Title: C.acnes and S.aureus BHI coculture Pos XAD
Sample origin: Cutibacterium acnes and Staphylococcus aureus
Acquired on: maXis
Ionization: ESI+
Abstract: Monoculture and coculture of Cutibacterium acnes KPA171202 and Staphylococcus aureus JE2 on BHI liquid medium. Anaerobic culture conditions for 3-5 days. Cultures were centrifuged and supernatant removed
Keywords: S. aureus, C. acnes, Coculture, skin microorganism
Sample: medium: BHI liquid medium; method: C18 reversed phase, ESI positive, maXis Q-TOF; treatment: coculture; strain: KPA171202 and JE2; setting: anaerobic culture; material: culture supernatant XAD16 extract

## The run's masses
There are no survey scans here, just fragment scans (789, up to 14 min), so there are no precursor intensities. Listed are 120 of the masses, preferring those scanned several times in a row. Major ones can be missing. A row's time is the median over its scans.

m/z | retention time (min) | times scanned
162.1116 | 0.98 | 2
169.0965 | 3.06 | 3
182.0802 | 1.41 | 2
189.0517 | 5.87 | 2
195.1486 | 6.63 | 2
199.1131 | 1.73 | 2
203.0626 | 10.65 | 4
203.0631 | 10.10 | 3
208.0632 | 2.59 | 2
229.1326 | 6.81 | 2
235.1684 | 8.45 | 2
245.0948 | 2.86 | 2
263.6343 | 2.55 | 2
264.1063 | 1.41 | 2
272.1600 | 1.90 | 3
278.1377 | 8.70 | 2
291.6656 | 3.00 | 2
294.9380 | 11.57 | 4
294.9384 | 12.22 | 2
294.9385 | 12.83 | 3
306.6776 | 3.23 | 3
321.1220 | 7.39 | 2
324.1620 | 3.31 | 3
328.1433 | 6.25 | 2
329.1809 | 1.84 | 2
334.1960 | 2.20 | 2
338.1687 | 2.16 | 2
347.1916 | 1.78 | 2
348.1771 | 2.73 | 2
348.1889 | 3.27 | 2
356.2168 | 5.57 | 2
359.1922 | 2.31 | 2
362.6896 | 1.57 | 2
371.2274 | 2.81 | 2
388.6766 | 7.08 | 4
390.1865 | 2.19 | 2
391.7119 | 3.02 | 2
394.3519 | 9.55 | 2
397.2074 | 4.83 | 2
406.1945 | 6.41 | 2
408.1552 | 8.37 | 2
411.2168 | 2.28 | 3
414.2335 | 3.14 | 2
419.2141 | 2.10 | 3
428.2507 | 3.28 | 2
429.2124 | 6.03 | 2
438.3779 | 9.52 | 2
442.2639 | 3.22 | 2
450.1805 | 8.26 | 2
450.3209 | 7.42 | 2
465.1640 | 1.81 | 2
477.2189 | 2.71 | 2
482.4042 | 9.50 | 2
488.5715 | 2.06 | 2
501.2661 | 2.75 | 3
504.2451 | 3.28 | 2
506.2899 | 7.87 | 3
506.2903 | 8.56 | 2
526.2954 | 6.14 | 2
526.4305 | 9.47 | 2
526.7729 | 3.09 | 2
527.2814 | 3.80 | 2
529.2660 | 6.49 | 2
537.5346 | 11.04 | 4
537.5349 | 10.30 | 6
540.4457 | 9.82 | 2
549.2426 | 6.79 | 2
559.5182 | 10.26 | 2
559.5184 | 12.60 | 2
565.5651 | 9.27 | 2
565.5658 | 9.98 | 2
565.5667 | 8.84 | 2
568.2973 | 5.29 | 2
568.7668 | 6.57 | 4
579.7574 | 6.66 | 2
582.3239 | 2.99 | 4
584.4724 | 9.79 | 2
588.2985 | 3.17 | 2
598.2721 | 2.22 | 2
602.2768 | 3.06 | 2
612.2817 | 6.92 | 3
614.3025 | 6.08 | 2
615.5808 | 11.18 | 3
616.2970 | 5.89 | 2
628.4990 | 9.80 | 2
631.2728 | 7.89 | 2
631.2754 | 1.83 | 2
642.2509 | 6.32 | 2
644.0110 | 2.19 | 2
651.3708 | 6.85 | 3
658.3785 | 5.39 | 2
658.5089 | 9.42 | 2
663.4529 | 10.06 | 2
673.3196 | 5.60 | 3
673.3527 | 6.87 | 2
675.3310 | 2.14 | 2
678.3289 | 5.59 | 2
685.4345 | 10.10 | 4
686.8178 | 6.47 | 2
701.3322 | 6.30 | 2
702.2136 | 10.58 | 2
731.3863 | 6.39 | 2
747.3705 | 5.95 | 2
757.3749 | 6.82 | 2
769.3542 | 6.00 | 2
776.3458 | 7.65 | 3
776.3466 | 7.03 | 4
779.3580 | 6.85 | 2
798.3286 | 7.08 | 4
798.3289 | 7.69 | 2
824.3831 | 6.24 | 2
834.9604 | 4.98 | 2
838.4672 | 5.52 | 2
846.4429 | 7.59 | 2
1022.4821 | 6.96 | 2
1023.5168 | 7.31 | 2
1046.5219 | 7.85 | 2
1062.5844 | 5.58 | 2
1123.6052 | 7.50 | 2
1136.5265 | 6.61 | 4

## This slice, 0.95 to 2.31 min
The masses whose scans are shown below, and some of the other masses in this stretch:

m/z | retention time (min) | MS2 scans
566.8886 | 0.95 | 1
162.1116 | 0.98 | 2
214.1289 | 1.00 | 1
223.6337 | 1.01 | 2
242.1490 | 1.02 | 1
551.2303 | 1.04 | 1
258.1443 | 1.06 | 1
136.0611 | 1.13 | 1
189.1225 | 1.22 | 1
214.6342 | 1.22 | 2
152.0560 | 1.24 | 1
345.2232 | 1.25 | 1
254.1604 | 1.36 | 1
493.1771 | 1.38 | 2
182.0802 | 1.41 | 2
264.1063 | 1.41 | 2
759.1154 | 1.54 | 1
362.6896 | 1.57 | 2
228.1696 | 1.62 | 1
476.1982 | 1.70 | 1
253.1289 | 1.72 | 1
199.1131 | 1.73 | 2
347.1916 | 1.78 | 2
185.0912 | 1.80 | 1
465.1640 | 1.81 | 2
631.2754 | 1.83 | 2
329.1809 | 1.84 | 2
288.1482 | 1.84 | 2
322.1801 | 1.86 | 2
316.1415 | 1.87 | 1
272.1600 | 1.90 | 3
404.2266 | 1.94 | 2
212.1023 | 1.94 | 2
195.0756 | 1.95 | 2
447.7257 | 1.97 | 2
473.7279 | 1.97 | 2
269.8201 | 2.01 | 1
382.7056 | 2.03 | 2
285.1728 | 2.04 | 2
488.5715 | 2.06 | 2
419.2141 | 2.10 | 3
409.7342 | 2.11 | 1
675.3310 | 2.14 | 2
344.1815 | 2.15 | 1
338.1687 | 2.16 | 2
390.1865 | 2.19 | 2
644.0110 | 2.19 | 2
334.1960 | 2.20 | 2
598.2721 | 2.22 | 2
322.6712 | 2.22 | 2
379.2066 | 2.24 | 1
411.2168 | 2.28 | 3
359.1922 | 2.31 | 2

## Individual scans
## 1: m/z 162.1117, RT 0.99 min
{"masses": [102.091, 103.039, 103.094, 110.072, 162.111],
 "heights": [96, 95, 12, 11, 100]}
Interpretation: Ion formula C7H16NO3+; adduct and structure open.
Annotated peaks:
- 102.091: C5H12NO+
- 103.039: C4H7O3+
- 162.111: precursor

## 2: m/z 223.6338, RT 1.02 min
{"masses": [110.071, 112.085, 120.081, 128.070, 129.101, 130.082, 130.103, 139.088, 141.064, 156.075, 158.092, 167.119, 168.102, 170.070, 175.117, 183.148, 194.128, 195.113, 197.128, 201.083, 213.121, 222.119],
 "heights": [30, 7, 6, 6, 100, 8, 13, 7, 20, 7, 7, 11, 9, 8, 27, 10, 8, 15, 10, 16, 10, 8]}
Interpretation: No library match. No confident formula.

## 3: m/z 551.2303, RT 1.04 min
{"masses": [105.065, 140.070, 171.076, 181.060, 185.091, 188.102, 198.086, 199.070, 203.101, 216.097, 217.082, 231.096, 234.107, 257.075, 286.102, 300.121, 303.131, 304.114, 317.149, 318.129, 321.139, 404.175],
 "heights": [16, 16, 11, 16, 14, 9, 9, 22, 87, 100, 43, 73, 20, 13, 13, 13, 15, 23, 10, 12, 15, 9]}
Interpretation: Likely formula C20H34N6O12 ([M+H]+, ion C20H35N6O12+). Likely class: Carboxylic acids and derivatives.
Chance of each structure for C20H34N6O12 [M+H]+:
- CC(O)C(N)C(=O)NC(CCC(=O)O)C(=O)NC(CO)C(=O)NC(CCC(N)=O)C(=O)NC(CO)C(=O)O (in silico) (15%)
- other (85%)
Annotated peaks:
- 105.065: C3H9N2O2+
- 140.070: C7H10NO2+
- 171.076: C7H11N2O3+
- 181.060: C8H9N2O3+
- 185.091: C8H13N2O3+
- 188.102: C7H14N3O3+
- 198.086: C8H12N3O3+
- 199.070: C8H11N2O4+
- 203.101: C8H15N2O4+
- 216.097: C8H14N3O4+
- 231.096: C9H15N2O5+
- 234.107: C8H16N3O5+
- 257.075: C10H13N2O6+
- 286.102: C11H16N3O6+
- 300.121: C17H18NO4+
- 304.114: C11H18N3O7+
- 317.149: C17H21N2O4+
- 318.129: C12H20N3O7+
- 321.139: C11H21N4O7+

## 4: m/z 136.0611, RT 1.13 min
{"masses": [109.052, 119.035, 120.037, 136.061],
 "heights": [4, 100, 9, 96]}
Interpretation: Ion formula C5H6N5+; adduct and structure open.
Annotated peaks:
- 119.035: C5H3N4+
- 136.061: precursor

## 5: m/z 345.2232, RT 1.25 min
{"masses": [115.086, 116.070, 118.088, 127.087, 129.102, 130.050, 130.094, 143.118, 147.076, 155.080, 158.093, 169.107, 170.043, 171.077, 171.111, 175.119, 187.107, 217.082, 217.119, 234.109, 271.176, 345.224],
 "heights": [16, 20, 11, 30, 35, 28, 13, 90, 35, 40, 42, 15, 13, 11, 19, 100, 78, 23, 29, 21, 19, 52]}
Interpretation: Likely formula C14H28N6O4 ([M+H]+, ion C14H29N6O4+).
Annotated peaks:
- 115.086: C5H11N2O+
- 116.070: C5H10NO2+
- 127.087: C6H11N2O+
- 129.102: C6H13N2O+
- 130.050: C5H8NO3+
- 143.118: C7H15N2O+
- 147.076: C5H11N2O3+
- 155.080: C7H11N2O2+
- 158.093: C6H12N3O2+
- 169.107: C7H13N4O+
- 170.043: C7H8NO4+
- 171.111: C8H15N2O2+
- 175.119: C6H15N4O2+
- 187.107: C8H15N2O3+
- 217.119: C12H15N3O+•
- 271.176: C12H23N4O3+
- 345.224: precursor

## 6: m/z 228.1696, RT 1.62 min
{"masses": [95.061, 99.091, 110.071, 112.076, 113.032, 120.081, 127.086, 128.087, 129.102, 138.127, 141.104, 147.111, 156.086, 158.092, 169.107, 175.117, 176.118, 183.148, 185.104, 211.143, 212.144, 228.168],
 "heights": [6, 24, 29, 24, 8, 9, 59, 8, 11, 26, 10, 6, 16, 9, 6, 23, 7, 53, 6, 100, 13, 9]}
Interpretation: Ion formula C11H22N3O2+; adduct and structure open.
Annotated peaks:
- 99.091: C5H11N2+
- 110.071: C5H8N3+
- 112.076: C6H10NO+
- 120.081: C8H10N+
- 127.086: C6H11N2O+
- 129.102: C6H13N2O+
- 138.127: C9H16N+
- 158.092: C6H12N3O2+
- 183.148: C10H19N2O+
- 211.143: C11H19N2O2+
- 228.168: precursor

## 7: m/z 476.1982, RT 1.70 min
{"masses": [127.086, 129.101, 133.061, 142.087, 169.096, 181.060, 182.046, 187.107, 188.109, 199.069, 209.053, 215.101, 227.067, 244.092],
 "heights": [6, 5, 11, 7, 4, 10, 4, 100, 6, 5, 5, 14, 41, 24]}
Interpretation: Ion formula C18H30N5O10+; adduct and structure open. Likely class: Polypeptides.
Annotated peaks:
- 127.086: C6H11N2O+
- 129.101: C6H13N2O+
- 133.061: C4H9N2O3+
- 142.087: C7H12NO2+
- 169.096: C8H13N2O2+
- 181.060: C8H9N2O3+
- 187.107: C8H15N2O3+
- 227.067: C9H11N2O5+
- 244.092: C9H14N3O5+

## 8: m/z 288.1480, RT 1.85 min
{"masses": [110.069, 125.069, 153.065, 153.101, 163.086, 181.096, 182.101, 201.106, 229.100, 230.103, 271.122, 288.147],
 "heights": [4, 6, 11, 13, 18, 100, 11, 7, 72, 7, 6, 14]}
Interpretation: Likely formula C11H21N5O2S ([M+H]+, ion C11H22N5O2S+).
Chance of each structure for C11H21N5O2S [M+H]+:
- CSCCC1NC(=O)C(CCCNC(=N)N)NC1=O (in silico) (20%)
- other (80%)
Annotated peaks:
- 153.065: C7H9N2O2+
- 153.101: C8H13N2O+
- 163.086: C9H11N2O+
- 181.096: C9H13N2O2+
- 201.106: C9H17N2OS+
- 229.100: C10H17N2O2S+
- 271.122: C11H19N4O2S+
- 288.147: precursor

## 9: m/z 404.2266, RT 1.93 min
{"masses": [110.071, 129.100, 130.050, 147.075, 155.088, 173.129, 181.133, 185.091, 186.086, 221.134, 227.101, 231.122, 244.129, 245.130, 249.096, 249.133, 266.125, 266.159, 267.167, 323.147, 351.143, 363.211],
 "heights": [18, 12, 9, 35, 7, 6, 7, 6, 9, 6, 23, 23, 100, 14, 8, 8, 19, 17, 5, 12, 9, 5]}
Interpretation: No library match. No confident formula. Fragments with one fitting formula: 147.075 C5H11N2O3+, 130.050 C5H8NO3+.

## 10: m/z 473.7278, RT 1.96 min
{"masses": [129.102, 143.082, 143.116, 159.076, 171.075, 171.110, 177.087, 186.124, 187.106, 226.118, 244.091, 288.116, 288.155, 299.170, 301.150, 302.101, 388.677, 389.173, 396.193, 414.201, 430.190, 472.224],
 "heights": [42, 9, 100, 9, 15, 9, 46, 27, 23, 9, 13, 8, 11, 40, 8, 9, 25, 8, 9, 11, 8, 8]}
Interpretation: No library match. No confident formula. Fragments with one fitting formula: 171.075 C7H11N2O3+, 159.076 C6H11N2O3+.

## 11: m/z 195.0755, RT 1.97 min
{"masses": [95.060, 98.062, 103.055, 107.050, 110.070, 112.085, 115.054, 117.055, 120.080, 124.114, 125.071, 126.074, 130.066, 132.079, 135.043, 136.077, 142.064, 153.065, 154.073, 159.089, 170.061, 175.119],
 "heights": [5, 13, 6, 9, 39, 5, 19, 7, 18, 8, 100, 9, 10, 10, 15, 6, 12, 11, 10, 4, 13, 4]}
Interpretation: Ion formula C9H11N2O3+; adduct and structure open.
Annotated peaks:
- 95.060: C5H7N2+
- 117.055: C5H9O3+
- 120.080: C8H10N+
- 125.071: C6H9N2O+
- 135.043: C8H7O2+
- 153.065: C7H9N2O2+

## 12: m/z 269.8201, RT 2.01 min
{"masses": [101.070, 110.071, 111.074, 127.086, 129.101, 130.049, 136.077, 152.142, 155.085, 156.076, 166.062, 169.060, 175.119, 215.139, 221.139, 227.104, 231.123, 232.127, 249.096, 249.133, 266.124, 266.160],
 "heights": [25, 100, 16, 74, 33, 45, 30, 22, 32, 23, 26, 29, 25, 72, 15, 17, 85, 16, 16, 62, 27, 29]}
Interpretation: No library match. No confident formula.

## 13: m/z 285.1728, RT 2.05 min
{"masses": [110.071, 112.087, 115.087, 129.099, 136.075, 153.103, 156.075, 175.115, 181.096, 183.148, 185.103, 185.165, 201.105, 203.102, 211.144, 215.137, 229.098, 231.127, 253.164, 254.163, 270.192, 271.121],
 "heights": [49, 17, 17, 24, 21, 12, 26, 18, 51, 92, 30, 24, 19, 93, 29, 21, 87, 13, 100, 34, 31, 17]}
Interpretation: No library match. No confident formula. Fragments with one fitting formula: 110.071 C5H8N3+.

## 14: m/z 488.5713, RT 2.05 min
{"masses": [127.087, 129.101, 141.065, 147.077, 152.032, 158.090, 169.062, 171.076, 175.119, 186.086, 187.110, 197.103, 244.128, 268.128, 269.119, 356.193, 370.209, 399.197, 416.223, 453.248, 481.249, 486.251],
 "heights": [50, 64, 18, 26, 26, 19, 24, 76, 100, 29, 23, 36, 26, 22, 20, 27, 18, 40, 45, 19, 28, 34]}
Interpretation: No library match. No confident formula. Fragments with one fitting formula: 141.065 C6H9N2O2+, 127.087 C6H11N2O+.

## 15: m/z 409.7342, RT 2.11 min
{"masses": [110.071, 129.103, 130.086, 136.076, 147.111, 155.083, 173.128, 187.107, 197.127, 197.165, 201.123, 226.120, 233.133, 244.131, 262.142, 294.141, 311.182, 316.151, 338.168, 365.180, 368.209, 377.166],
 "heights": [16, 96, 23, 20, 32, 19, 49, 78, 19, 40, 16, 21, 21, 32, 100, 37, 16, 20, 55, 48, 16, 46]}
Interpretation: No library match. No confident formula. Fragments with one fitting formula: 147.111 C6H15N2O2+, 136.076 C8H10NO+, 129.103 C6H13N2O+.

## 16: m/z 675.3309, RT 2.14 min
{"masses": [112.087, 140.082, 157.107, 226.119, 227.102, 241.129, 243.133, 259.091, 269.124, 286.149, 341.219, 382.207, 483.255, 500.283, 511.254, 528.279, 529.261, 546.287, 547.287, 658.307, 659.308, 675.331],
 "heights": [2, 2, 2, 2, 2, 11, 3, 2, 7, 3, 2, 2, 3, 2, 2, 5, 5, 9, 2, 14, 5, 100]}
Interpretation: Likely formula C27H46N8O12 ([M+H]+, ion C27H47N8O12+).
Chance of each structure for C27H46N8O12 [M+H]+:
- CC(C)CC(NC(=O)C(CCC(=O)O)NC(=O)C(N)CCCN=C(N)N)C(=O)NC(CCC(=O)O)C(=O)NC(CCC(=O)O)C(=O)O (16%)
- CCC(C)C(NC(=O)C(CCC(=O)O)NC(=O)C(N)CCCNC(=N)N)C(=O)NC(CCC(=O)O)C(=O)NC(CCC(=O)O)C(=O)O (in silico) (5%)
- other (79%)
Annotated peaks:
- 112.087: C5H10N3+
- 140.082: C6H10N3O+
- 227.102: C10H15N2O4+
- 241.129: C10H17N4O3+
- 546.287: C22H40N7O9+
- 675.331: precursor

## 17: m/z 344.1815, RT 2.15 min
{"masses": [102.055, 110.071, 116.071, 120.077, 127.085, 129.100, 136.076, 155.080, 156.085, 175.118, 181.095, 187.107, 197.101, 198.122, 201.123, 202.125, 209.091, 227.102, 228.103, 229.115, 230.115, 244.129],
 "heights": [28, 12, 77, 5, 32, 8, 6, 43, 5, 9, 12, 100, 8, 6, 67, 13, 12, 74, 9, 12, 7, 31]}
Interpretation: Best ion formula, uncertain: C15H26N3O6+.
Annotated peaks:
- 102.055: C4H8NO2+
- 110.071: C5H8N3+
- 116.071: C5H10NO2+
- 120.077: C3H10N3O2+
- 127.085: C6H11N2O+
- 155.080: C7H11N2O2+
- 187.107: C8H15N2O3+
- 197.101: C7H17O6+
- 198.122: C9H16N3O2+
- 201.123: C9H17N2O3+
- 209.091: C10H13N2O3+
- 227.102: C10H15N2O4+
- 230.115: C14H16NO2+
- 244.129: C10H18N3O4+

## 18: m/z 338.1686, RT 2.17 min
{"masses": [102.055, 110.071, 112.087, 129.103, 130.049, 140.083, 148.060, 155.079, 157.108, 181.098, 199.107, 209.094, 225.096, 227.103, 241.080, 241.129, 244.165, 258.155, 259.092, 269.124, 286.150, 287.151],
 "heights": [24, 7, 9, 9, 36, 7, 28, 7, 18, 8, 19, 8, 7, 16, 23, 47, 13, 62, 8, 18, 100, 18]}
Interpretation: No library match. No confident formula. Fragments with one fitting formula: 130.049 C5H8NO3+, 129.103 C6H13N2O+, 110.071 C5H8N3+, 102.055 C4H8NO2+.

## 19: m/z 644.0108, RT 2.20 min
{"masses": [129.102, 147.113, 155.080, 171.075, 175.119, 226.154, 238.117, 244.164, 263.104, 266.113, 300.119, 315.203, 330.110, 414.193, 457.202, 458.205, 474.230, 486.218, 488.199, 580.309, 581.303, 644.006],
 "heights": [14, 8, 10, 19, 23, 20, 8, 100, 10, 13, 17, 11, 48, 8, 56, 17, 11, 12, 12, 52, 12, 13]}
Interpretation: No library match. No confident formula. Fragments with one fitting formula: 129.102 C6H13N2O+.

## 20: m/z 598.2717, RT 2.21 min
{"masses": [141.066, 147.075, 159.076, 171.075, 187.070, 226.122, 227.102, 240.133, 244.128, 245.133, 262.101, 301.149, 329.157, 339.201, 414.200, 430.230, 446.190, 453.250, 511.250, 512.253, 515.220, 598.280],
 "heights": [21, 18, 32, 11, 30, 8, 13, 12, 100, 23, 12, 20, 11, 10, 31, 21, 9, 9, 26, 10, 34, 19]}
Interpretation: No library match. No confident formula. Fragments with one fitting formula: 171.075 C7H11N2O3+, 159.076 C6H11N2O3+.

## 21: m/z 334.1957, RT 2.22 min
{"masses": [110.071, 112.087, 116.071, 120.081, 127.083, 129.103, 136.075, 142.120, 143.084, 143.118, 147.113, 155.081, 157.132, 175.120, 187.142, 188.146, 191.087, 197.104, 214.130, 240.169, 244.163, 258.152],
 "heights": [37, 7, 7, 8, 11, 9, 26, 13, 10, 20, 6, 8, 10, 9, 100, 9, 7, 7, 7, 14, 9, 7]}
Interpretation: Likely formula C14H27N3O6 ([M+H]+, ion C14H28N3O6+).
Annotated peaks:
- 110.071: C5H8N3+
- 112.087: C5H10N3+
- 116.071: C5H10NO2+
- 120.081: C8H10N+
- 136.075: C8H10NO+
- 143.084: C11H11+
- 143.118: C7H15N2O+
- 147.113: C6H15N2O2+
- 155.081: C7H11N2O2+
- 187.142: C9H19N2O2+
- 240.169: C12H22N3O2+

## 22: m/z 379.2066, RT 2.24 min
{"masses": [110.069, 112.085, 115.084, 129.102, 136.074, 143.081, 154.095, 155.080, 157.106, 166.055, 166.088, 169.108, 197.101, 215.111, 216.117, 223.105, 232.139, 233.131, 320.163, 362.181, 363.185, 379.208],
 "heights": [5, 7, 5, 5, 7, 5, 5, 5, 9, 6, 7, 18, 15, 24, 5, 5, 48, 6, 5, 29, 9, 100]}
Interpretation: [M+H]+ of C17H26N6O4; a weak lead is Arg-Gly-Phe, NC(N)=NCCCC(N)C(=O)NCC(=O)NC(Cc1ccccc1)C(=O)O or something close to it. A better scan would help confirm this.
Annotated peaks:
- 129.102: C6H13N2O+
- 136.074: C6H8N4+•
- 143.081: C6H11N2O2+
- 155.080: C7H11N2O2+
- 169.108: C7H13N4O+
- 232.139: C8H18N5O3+
- 362.181: C17H24N5O4+
- 379.208: precursor

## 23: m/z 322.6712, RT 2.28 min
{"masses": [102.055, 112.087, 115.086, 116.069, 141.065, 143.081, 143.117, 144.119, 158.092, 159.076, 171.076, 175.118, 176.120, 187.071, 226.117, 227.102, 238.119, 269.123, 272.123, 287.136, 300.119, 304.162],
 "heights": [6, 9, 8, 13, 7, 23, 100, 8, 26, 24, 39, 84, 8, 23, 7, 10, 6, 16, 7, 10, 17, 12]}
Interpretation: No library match. No confident formula. Fragments with one fitting formula: 116.069 C5H10NO2+, 115.086 C5H11N2O+, 102.055 C4H8NO2+.

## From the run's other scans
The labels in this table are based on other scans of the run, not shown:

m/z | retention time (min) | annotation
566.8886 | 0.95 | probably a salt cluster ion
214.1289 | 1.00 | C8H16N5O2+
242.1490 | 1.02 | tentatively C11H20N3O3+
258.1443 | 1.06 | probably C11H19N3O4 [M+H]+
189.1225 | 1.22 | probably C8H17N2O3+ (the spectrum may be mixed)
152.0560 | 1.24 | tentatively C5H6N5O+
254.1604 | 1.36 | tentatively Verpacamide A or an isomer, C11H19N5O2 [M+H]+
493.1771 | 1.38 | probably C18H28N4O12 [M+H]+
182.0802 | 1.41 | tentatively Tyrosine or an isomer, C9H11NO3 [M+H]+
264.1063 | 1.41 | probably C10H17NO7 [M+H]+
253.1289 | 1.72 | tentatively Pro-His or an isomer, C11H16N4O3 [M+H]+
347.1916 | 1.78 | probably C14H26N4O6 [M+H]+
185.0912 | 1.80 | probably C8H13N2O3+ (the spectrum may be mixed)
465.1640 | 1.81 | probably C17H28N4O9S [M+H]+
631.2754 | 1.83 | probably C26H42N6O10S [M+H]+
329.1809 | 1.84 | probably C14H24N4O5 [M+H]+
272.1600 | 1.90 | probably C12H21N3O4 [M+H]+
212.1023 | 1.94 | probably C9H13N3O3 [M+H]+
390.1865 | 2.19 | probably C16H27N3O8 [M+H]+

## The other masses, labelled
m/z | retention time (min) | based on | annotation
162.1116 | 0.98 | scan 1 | C7H16NO3+
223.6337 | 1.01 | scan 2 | unknown
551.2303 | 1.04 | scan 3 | probably C20H34N6O12 [M+H]+
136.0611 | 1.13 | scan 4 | C5H6N5+
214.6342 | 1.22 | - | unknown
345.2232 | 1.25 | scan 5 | probably C14H28N6O4 [M+H]+
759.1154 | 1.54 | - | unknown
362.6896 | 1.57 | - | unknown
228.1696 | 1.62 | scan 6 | C11H22N3O2+
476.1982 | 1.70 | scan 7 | C18H30N5O10+
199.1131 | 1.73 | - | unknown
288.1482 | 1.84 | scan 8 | probably C11H21N5O2S [M+H]+
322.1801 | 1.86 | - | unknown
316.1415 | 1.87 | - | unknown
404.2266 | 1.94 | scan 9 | unknown
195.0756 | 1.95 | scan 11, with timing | probably [M+H-NH3]+ of the molecule that gives 212.1023 (C9H13N3O3)
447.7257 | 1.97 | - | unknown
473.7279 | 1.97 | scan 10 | unknown
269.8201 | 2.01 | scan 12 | unknown
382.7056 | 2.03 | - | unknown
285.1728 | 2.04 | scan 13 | unknown
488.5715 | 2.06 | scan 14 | unknown
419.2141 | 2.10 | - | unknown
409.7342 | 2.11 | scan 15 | unknown
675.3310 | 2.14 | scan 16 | probably C27H46N8O12 [M+H]+
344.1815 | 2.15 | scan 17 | tentatively C15H26N3O6+
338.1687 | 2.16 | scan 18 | unknown
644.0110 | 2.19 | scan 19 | unknown
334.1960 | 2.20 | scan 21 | probably C14H27N3O6 [M+H]+
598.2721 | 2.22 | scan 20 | unknown
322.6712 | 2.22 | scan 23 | unknown
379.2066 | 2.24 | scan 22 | tentatively Arg-Gly-Phe or an isomer, C17H26N6O4 [M+H]+
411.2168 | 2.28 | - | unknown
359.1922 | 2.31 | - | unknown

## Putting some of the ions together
- At 1.94 min, 2 masses probably come from one molecule, C9H13N3O3: 212.1023 [M+H]+ and 195.0756 [M+H-NH3]+.